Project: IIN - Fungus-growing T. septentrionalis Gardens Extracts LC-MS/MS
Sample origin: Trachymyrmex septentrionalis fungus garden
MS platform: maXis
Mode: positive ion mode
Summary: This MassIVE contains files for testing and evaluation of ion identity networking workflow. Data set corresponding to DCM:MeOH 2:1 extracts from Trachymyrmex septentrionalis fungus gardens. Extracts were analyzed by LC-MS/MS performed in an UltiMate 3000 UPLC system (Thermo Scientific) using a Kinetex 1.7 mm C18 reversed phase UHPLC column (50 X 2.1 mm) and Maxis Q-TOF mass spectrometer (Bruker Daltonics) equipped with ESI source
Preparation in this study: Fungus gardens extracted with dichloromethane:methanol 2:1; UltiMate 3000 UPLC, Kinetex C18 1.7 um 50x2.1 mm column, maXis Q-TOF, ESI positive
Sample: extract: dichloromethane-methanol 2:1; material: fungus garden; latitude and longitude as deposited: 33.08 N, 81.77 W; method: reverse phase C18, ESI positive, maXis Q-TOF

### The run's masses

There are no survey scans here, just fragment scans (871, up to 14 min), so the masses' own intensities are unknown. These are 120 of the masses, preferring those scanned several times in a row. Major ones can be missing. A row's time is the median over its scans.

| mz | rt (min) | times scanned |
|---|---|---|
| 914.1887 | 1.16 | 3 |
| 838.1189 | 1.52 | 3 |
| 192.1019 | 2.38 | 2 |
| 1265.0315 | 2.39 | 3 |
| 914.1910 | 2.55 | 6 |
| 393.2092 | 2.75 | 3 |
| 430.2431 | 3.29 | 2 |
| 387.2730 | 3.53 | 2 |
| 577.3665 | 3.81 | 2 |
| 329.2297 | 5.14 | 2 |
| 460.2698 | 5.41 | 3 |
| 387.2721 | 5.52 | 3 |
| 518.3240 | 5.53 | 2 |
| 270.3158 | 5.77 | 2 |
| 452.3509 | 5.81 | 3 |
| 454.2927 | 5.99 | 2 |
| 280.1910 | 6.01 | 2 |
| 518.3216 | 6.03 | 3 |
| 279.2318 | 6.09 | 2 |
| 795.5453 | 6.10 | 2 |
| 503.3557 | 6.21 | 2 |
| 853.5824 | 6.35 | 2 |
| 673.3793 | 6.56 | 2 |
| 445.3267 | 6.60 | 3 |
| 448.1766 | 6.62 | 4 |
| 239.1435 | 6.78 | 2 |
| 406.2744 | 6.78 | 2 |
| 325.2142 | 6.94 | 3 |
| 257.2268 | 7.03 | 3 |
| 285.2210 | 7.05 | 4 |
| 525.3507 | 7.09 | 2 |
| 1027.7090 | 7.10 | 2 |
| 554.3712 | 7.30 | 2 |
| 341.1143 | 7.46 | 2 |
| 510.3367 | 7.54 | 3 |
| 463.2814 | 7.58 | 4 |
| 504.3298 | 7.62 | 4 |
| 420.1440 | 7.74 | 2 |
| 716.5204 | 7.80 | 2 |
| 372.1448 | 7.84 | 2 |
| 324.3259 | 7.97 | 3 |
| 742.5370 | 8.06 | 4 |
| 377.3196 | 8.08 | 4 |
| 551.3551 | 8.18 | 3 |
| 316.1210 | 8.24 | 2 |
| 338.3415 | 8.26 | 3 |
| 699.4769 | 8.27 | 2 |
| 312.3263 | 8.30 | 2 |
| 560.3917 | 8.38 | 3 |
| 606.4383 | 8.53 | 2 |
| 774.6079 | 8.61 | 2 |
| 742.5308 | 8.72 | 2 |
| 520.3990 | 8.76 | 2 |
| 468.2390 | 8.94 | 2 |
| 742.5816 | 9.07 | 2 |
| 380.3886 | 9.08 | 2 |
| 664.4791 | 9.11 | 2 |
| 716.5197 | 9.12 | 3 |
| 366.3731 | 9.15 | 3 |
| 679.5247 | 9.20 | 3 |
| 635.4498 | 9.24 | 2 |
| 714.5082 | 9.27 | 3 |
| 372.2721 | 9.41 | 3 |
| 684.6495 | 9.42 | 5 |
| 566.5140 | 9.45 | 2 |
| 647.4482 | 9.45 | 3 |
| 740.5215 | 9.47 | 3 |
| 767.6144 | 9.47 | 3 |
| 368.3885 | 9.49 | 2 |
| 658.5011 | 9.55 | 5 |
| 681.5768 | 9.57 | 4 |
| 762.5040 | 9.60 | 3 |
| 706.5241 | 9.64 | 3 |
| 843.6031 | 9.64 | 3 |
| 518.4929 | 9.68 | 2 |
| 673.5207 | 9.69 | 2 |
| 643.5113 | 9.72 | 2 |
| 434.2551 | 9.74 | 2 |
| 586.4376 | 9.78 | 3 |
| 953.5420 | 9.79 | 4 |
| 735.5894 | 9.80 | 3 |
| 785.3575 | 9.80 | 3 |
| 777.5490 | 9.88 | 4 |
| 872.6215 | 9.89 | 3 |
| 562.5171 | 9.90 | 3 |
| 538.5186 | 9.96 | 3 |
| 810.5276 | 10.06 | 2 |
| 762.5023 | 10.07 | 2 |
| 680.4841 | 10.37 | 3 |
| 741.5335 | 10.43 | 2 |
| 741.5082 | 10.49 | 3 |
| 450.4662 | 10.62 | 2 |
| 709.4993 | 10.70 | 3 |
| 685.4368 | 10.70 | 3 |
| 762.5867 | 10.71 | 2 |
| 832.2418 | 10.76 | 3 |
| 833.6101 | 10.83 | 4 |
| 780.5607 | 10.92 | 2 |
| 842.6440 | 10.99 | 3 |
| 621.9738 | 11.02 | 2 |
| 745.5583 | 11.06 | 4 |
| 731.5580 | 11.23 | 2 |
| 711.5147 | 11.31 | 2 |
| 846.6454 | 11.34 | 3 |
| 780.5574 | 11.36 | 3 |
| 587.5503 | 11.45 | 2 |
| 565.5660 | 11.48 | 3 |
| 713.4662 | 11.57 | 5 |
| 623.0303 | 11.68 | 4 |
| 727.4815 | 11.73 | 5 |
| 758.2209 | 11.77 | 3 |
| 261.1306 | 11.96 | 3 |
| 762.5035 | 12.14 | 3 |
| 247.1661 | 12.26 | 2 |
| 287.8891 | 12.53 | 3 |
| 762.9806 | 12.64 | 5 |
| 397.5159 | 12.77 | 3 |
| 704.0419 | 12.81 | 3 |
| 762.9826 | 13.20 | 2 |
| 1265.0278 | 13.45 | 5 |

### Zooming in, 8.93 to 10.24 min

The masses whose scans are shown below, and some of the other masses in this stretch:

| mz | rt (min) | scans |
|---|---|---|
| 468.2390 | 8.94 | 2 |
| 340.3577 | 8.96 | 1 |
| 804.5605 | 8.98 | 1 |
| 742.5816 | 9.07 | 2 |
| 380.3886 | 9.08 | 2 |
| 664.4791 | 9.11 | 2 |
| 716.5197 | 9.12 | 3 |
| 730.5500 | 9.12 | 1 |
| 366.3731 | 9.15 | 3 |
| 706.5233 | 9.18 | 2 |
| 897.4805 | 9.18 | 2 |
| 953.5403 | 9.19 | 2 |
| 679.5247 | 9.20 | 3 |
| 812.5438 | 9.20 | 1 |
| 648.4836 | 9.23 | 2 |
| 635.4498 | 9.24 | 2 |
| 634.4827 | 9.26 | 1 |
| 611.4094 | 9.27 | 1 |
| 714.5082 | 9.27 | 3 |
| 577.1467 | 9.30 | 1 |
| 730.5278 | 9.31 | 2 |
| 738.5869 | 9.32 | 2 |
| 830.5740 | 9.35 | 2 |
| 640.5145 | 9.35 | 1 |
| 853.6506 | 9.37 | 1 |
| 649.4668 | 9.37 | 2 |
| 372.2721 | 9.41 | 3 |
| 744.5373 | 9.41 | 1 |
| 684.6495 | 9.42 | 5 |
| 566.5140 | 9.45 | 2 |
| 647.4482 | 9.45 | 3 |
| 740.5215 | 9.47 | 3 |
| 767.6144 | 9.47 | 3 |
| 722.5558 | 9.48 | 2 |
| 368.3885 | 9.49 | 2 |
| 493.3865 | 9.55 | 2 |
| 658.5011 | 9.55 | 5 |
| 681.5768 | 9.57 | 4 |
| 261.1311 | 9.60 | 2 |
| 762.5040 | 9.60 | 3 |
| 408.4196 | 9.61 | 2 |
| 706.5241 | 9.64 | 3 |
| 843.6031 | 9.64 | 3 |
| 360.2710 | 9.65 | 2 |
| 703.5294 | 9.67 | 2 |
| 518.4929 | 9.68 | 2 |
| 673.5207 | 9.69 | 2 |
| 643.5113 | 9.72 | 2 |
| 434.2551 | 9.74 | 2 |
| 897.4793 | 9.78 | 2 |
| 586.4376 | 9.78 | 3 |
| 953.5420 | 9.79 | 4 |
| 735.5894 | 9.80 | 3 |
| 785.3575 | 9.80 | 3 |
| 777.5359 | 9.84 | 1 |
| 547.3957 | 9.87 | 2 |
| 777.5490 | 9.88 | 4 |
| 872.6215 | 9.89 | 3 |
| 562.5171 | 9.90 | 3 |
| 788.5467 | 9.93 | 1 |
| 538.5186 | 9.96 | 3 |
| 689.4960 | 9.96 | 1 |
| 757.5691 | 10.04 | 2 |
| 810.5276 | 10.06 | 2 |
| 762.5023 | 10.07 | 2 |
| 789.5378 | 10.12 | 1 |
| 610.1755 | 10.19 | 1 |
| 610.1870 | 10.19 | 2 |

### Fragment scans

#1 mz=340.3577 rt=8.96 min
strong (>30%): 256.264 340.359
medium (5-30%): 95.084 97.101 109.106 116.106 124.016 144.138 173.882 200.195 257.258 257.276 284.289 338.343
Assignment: Ion C22H46NO+, likely [M+H]+ of C22H45NO; structure open. (p = 0.93).
Ranked candidates for C22H45NO [M+H]+: N-hexylhexadecanamide, CCCCCCCCCCCCCCCC(=O)NCCCCCC (46%); none of these (54%)
Annotated peaks: 95.084 C7H11+; 97.101 C7H13+; 116.106 C6H14NO+; 144.138 C8H18NO+; 256.264 C16H34NO+; 340.359 C22H46NO+ (precursor)

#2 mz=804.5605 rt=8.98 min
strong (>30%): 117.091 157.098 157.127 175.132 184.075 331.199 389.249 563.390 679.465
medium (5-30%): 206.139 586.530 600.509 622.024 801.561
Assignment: Tentatively the lipid PC 38:7 (C46H78NO8P, [M+H]+). A better scan would help confirm this. (p = 0.53).
Annotated peaks: 117.091 C6H13O2+; 175.132 C9H19O3+; 184.075 C12H10NO+; 206.139 C9H20NO4+; 389.249 C27H33O2+; 679.465 C39H68O7P+

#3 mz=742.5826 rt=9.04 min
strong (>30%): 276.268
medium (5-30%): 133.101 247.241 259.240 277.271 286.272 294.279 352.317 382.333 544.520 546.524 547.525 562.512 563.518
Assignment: [M+H]+ of HexCer 36:2;O3, C42H79NO9. (p = 0.93).
Annotated peaks: 133.101 C10H13+; 247.241 C18H31+; 259.240 C19H31+; 276.268 C19H34N+; 286.272 C17H36NO2+; 294.279 C19H36NO+; 382.333 C23H44NO3+; 546.524 C36H68NO2+; 547.525 C40H67+; 563.518 C40H67O+

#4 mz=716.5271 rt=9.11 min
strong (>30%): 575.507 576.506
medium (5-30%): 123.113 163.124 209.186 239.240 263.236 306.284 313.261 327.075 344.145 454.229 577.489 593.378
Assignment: Probably PE 34:2, C39H74NO8P, as [M+H]+. A better scan would help confirm this. (p = 0.70).
Annotated peaks: 263.236 C18H31O+; 575.507 C37H67O4+; 576.506 C33H71NO4P+

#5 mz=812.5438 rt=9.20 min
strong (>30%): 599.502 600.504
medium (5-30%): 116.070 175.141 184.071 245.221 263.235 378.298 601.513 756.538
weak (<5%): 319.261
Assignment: Tentative composition C44H79NO10P+. (p = 0.89).
Annotated peaks: 116.070 C5H10NO2+; 263.235 C18H31O+; 319.261 C21H35O2+; 378.298 C23H40NO3+; 599.502 C39H67O4+

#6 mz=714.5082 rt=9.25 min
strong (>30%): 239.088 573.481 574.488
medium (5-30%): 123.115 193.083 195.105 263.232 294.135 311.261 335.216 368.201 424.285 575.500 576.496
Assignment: Fragments are those of a phosphatidylethanolamine. Mass fits PE 34:3, C39H72NO8P, as [M+H]+. Only the total of carbons and double bonds is known.
Annotated peaks: 294.135 C15H20NO5+; 424.285 C20H43NO6P+; 575.500 C37H67O4+; 576.496 C36H66NO4+

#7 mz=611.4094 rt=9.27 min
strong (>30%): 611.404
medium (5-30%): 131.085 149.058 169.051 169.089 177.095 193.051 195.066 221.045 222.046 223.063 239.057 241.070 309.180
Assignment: Small ions: 131.085 C10H11+.

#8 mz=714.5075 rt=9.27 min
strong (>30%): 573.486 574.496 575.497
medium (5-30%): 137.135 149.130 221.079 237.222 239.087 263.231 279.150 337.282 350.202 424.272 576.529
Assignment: PE 34:3, C39H72NO8P, [M+H]+; phosphatidylethanolamine by its class-specific fragments.
Annotated peaks: 221.079 C12H13O4+; 237.222 C16H29O+; 573.486 C37H65O4+; 574.496 C33H69NO4P+

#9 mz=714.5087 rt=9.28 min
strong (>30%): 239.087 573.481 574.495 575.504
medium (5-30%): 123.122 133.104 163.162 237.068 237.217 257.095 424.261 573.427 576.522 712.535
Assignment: Lipid: PE 34:3 (C39H72NO8P, [M+H]+). Sum composition; the individual chains are not resolved.
Annotated peaks: 237.068 C12H14O3P+; 239.087 C19H11+; 424.261 C23H39NO4P+; 573.427 C32H62O6P+; 574.495 C33H69NO4P+; 575.504 C37H67O4+

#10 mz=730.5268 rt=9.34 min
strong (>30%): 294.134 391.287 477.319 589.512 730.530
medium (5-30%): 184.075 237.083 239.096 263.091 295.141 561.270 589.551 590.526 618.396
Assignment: Mass differences fit C2H8NO4P to 589.512.

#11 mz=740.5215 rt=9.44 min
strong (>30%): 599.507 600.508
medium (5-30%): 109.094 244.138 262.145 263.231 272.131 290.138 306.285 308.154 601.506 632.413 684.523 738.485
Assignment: Lipid: PE 36:4 (C41H74NO8P, [M+H]+). Sum composition; the individual chains are not resolved.
Annotated peaks: 262.145 C15H20NO3+; 599.507 C39H67O4+

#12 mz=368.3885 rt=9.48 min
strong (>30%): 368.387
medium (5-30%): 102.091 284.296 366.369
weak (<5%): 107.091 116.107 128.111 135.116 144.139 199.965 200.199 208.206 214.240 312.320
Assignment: Ion C24H50NO+, likely [M+H]+ of C24H49NO; structure open. (p = 0.97).
Ranked candidates for C24H49NO [M+H]+: N-hexyloctadecanamide, CCCCCCCCCCCCCCCCCC(=O)NCCCCCC (38%); amylamine-C19:0, CCCCCCCCCCCCCCCCCCC(=O)NCCCCC (6%); N-dodecyldodecanamide, CCCCCCCCCCCCNC(=O)CCCCCCCCCCC (4%); N-(3,3-dimethylbutyl)octadecanamide, CCCCCCCCCCCCCCCCCC(=O)NCCC(C)(C)C (3%); none of these (49%)
Annotated peaks: 102.091 C5H12NO+; 116.107 C6H14NO+; 135.116 C10H15+; 144.139 C8H18NO+; 284.296 C18H38NO+; 368.387 C24H50NO+ (precursor)

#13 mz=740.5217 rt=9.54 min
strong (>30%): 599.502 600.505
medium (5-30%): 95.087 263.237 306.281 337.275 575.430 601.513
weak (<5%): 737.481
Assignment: Level 3: PE 36:4 | C41H74NO8P | [M+H]+. Sum composition; the individual chains are not resolved.
Annotated peaks: 263.237 C18H31O+; 306.281 C20H36NO+; 337.275 C21H37O3+; 599.502 C39H67O4+

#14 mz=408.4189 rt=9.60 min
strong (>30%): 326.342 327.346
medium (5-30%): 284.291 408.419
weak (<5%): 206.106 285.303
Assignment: Ion C27H54NO+, likely [M+H]+ of C27H53NO; structure open. (p = 0.94). Likely class: Fatty Acyls.
Annotated peaks: 326.342 C21H44NO+; 408.419 C27H54NO+ (precursor)

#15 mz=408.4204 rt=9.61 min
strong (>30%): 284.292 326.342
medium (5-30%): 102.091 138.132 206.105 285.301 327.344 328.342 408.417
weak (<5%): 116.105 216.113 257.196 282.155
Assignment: Ion C27H54NO+, likely [M+H]+ of C27H53NO; structure open. A better scan would help confirm this. (p = 0.81).
Ranked candidates for C27H53NO [M+H]+: CCCCCCCCCCCCCCCCCC(=O)N(C(C)C)C1CCCCC1 (in silico) (10%); none of these (90%)
Annotated peaks: 102.091 C5H12NO+; 326.342 C21H44NO+; 408.417 C27H54NO+ (precursor)

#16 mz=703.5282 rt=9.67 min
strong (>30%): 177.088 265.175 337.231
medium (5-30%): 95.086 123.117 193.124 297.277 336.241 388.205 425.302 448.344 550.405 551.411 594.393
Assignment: Small ions: 123.117 C9H15+, 95.086 C7H11+.

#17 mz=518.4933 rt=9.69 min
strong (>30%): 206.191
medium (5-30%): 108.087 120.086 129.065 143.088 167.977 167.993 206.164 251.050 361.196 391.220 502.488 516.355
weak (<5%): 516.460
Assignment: Tentatively the lipid Cer 34:2;O2 (C34H65NO3, [M+H-H2O]+). (p = 0.53).
Annotated peaks: 206.191 C14H24N+

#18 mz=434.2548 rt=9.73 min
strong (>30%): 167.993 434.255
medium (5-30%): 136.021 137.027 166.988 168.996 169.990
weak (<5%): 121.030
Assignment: Tentative composition C25H40NOS2+. (p = 0.57).
Ranked candidates for C25H39NOS2 [M+H]+: CCCCCCCCCCCCCCCCCC(=O)Sc1nc2ccccc2s1 (in silico) (11%); none of these (89%)
Annotated peaks: 136.021 C7H6NS+; 167.993 C7H6NS2+; 434.255 C25H40NOS2+ (precursor)

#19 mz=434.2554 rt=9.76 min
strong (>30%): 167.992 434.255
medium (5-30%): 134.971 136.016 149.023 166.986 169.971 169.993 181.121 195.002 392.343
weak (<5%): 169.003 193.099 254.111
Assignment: Tentative composition C25H40NOS2+. (p = 0.57).
Ranked candidates for C25H39NOS2 [M+H]+: CCCCCCCCCCCCCCCCCC(=O)Sc1nc2ccccc2s1 (in silico) (11%); none of these (89%)
Annotated peaks: 167.992 C7H6NS2+; 169.971 C6H4NOS2+; 193.099 C15H13+; 434.255 C25H40NOS2+ (precursor)

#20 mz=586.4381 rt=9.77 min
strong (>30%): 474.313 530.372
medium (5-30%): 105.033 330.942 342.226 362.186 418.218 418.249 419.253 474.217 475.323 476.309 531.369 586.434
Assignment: Ion C36H61NO3P+, likely [M+H]+ of C36H60NO3P; structure open. (p = 0.80). Likely class: Benzene and substituted derivatives.
Ranked candidates for C36H60NO3P [M+H]+: CCCCN(CCCC)P(=O)(Oc1ccc(C(C)(C)C)cc1C(C)(C)C)Oc1ccc(C(C)(C)C)cc1C(C)(C)C (in silico) (11%); CC(C)(C)c1cc(C(C)(C)C)c(OP(N)(=O)Oc2c(C(C)(C)C)cc(C(C)(C)C)cc2C(C)(C)C)c(C(C)(C)C)c1 (in silico) (3%); none of these (86%)
Annotated peaks: 362.186 C20H29NO3P+; 418.249 C24H37NO3P+; 474.313 C28H45NO3P+; 530.372 C32H53NO3P+; 586.434 C36H61NO3P+ (precursor)

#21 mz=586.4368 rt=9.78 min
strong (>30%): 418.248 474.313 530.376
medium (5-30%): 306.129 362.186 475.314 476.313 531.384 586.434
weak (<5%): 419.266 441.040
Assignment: Ion C36H61NO3P+, likely [M+H]+ of C36H60NO3P; structure open. (p = 0.81). Likely class: Benzene and substituted derivatives.
Ranked candidates for C36H60NO3P [M+H]+: CCCCN(CCCC)P(=O)(Oc1ccc(C(C)(C)C)cc1C(C)(C)C)Oc1ccc(C(C)(C)C)cc1C(C)(C)C (in silico) (11%); CC(C)(C)c1cc(C(C)(C)C)c(OP(N)(=O)Oc2c(C(C)(C)C)cc(C(C)(C)C)cc2C(C)(C)C)c(C(C)(C)C)c1 (in silico) (3%); none of these (86%)
Annotated peaks: 362.186 C20H29NO3P+; 418.248 C24H37NO3P+; 474.313 C28H45NO3P+; 530.376 C32H53NO3P+; 586.434 C36H61NO3P+ (precursor)

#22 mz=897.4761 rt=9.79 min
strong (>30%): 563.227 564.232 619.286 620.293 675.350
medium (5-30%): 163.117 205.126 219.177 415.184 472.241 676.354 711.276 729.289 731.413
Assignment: Tentative composition C53H69O12+. (p = 0.57).
Ranked candidates for C53H68O12 [M+H]+: CC(C)(C)c1cc(CCC(=O)OCC(COC(=O)CCc2ccc(O)cc2)(COC(=O)CCc2ccc(O)cc2)COC(=O)CCc2cc(C(C)(C)C)c(O)c(C(C)(C)C)c2)ccc1O (in silico) (14%); none of these (86%)
Annotated peaks: 415.184 C16H31O12+; 563.227 C32H35O9+; 619.286 C36H43O9+; 675.350 C40H51O9+; 711.276 C41H43O11+; 729.289 C41H45O12+

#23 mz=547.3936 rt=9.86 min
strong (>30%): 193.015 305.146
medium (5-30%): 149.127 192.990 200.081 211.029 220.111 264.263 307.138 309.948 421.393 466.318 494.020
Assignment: Ion formula C33H55O6+; adduct and structure open. A better scan would help confirm this. Some main peaks are unassigned, so the spectrum may be mixed.

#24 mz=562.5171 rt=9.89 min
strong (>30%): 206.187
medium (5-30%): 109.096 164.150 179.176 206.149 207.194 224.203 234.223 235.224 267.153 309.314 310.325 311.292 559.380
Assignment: Tentative composition C36H68NO3+. Some main peaks are unassigned, so the spectrum may be mixed.

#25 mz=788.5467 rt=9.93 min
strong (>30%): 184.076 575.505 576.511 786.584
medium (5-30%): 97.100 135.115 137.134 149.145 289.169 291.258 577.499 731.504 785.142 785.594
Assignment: Tentative composition C42H79NO10P+. (p = 0.59). Likely class: Glycerophospholipids.
Annotated peaks: 97.100 C7H13+; 184.076 C12H10NO+; 575.505 C37H67O4+

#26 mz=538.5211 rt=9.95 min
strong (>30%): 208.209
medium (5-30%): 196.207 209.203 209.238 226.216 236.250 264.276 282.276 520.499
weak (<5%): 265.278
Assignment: Tentative composition C34H68NO3+. Some main peaks are unassigned, so the spectrum may be mixed.

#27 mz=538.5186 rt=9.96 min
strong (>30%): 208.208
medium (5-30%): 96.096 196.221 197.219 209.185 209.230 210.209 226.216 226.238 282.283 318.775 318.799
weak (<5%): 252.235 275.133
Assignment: Ion formula C34H68NO3+; adduct and structure open.

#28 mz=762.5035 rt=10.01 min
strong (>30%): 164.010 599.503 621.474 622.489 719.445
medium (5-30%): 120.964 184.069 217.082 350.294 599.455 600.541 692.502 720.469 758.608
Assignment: Tentatively the lipid PE 36:4 (C41H74NO8P, [M+Na]+). (p = 0.58).
Annotated peaks: 622.489 C35H70NNaO4P+

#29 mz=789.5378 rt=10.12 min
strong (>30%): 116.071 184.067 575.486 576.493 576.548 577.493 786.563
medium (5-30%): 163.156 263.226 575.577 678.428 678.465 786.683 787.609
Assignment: Small ions: 163.156 C6H19N4O+, 116.071 C5H10NO2+.

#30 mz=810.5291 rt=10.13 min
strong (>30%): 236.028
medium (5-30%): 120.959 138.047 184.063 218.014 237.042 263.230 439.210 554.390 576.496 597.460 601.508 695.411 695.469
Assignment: Ion C42H78NNaO10P+, likely [M+Na]+ of C42H78NO10P; structure open. A better scan would help confirm this. (p = 0.78).
Annotated peaks: 236.028 C5H12NNaO6P+

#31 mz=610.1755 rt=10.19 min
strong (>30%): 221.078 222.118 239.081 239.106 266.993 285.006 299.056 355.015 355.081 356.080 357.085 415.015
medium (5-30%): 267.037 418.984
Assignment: Tentative composition C27H32NO15+. (p = 0.64).
Annotated peaks: 239.106 C16H15O2+; 299.056 C16H11O6+; 355.015 C10H11O14+; 355.081 C19H15O7+; 356.080 C11H18NO12+; 415.015 C15H11O14+

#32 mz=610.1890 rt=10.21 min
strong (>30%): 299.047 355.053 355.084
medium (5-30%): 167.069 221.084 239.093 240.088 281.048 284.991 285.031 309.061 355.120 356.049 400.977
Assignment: Likely siloxane background ion. A better scan would help confirm this. (p = 0.92)

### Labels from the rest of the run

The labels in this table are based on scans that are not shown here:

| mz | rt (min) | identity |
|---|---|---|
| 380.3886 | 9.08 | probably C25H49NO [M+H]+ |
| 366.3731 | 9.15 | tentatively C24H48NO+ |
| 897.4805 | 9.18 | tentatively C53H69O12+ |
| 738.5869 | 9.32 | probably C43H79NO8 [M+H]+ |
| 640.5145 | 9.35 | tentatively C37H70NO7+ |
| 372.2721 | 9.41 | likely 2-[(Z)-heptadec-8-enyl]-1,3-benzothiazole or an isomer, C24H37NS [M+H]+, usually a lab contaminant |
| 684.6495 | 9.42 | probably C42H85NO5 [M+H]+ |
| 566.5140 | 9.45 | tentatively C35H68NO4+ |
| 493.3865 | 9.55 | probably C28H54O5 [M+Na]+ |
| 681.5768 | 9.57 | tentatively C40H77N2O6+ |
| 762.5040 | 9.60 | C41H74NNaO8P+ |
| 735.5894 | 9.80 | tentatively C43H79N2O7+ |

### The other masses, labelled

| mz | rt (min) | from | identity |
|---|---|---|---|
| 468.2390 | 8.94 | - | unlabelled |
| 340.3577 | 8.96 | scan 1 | probably C22H45NO [M+H]+ |
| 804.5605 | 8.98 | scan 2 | tentatively PC 38:7, C46H78NO8P [M+H]+ |
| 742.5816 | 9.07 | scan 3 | HexCer 36:2;O3, C42H79NO9 [M+H]+ |
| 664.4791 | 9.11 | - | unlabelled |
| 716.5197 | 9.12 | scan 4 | likely PE 34:2, C39H74NO8P [M+H]+ |
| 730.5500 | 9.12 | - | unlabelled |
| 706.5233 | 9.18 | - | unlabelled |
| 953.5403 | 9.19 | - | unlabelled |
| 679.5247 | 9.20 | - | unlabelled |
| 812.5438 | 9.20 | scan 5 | tentatively C44H79NO10P+ |
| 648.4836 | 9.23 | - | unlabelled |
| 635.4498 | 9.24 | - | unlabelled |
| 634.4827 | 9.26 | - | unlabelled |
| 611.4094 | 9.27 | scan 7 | unlabelled |
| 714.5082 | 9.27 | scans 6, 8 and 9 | PE 34:3, C39H72NO8P [M+H]+ |
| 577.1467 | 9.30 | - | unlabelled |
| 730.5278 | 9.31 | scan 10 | unlabelled |
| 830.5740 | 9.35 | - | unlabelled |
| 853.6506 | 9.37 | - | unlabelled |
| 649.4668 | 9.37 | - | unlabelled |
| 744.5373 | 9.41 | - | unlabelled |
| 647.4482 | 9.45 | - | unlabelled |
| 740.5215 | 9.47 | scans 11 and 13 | PE 36:4, C41H74NO8P [M+H]+ |
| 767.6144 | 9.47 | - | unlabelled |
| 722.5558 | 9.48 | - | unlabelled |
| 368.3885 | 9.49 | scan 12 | probably C24H49NO [M+H]+ |
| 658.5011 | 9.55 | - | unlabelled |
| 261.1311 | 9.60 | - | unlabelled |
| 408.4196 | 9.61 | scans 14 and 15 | probably C27H53NO [M+H]+ |
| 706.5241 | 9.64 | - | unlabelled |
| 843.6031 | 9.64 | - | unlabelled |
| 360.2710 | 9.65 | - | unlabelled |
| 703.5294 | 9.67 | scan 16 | unlabelled |
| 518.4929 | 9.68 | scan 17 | tentatively Cer 34:2;O2, C34H65NO3 [M+H-H2O]+ |
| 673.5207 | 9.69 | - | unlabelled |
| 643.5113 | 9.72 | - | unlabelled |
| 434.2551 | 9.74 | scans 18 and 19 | tentatively C25H40NOS2+ |
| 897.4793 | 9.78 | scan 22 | tentatively C53H69O12+ |
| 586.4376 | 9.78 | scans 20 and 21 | probably C36H60NO3P [M+H]+ |
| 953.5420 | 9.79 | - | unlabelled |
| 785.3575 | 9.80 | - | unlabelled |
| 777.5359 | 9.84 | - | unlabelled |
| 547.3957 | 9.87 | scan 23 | probably C33H55O6+ (the spectrum may be mixed) |
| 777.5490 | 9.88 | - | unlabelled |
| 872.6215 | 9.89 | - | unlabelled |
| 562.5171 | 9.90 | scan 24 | tentatively C36H68NO3+ (the spectrum may be mixed) |
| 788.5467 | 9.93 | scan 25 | tentatively C42H79NO10P+ |
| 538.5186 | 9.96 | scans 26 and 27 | tentatively C34H68NO3+ (the spectrum may be mixed) |
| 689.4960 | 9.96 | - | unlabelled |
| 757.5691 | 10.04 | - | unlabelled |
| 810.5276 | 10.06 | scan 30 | probably C42H78NO10P [M+Na]+ |
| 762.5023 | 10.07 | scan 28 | tentatively PE 36:4, C41H74NO8P [M+Na]+ |
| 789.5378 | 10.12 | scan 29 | unlabelled |
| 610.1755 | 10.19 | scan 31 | tentatively C27H32NO15+ |
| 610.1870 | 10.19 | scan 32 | probably a siloxane background ion |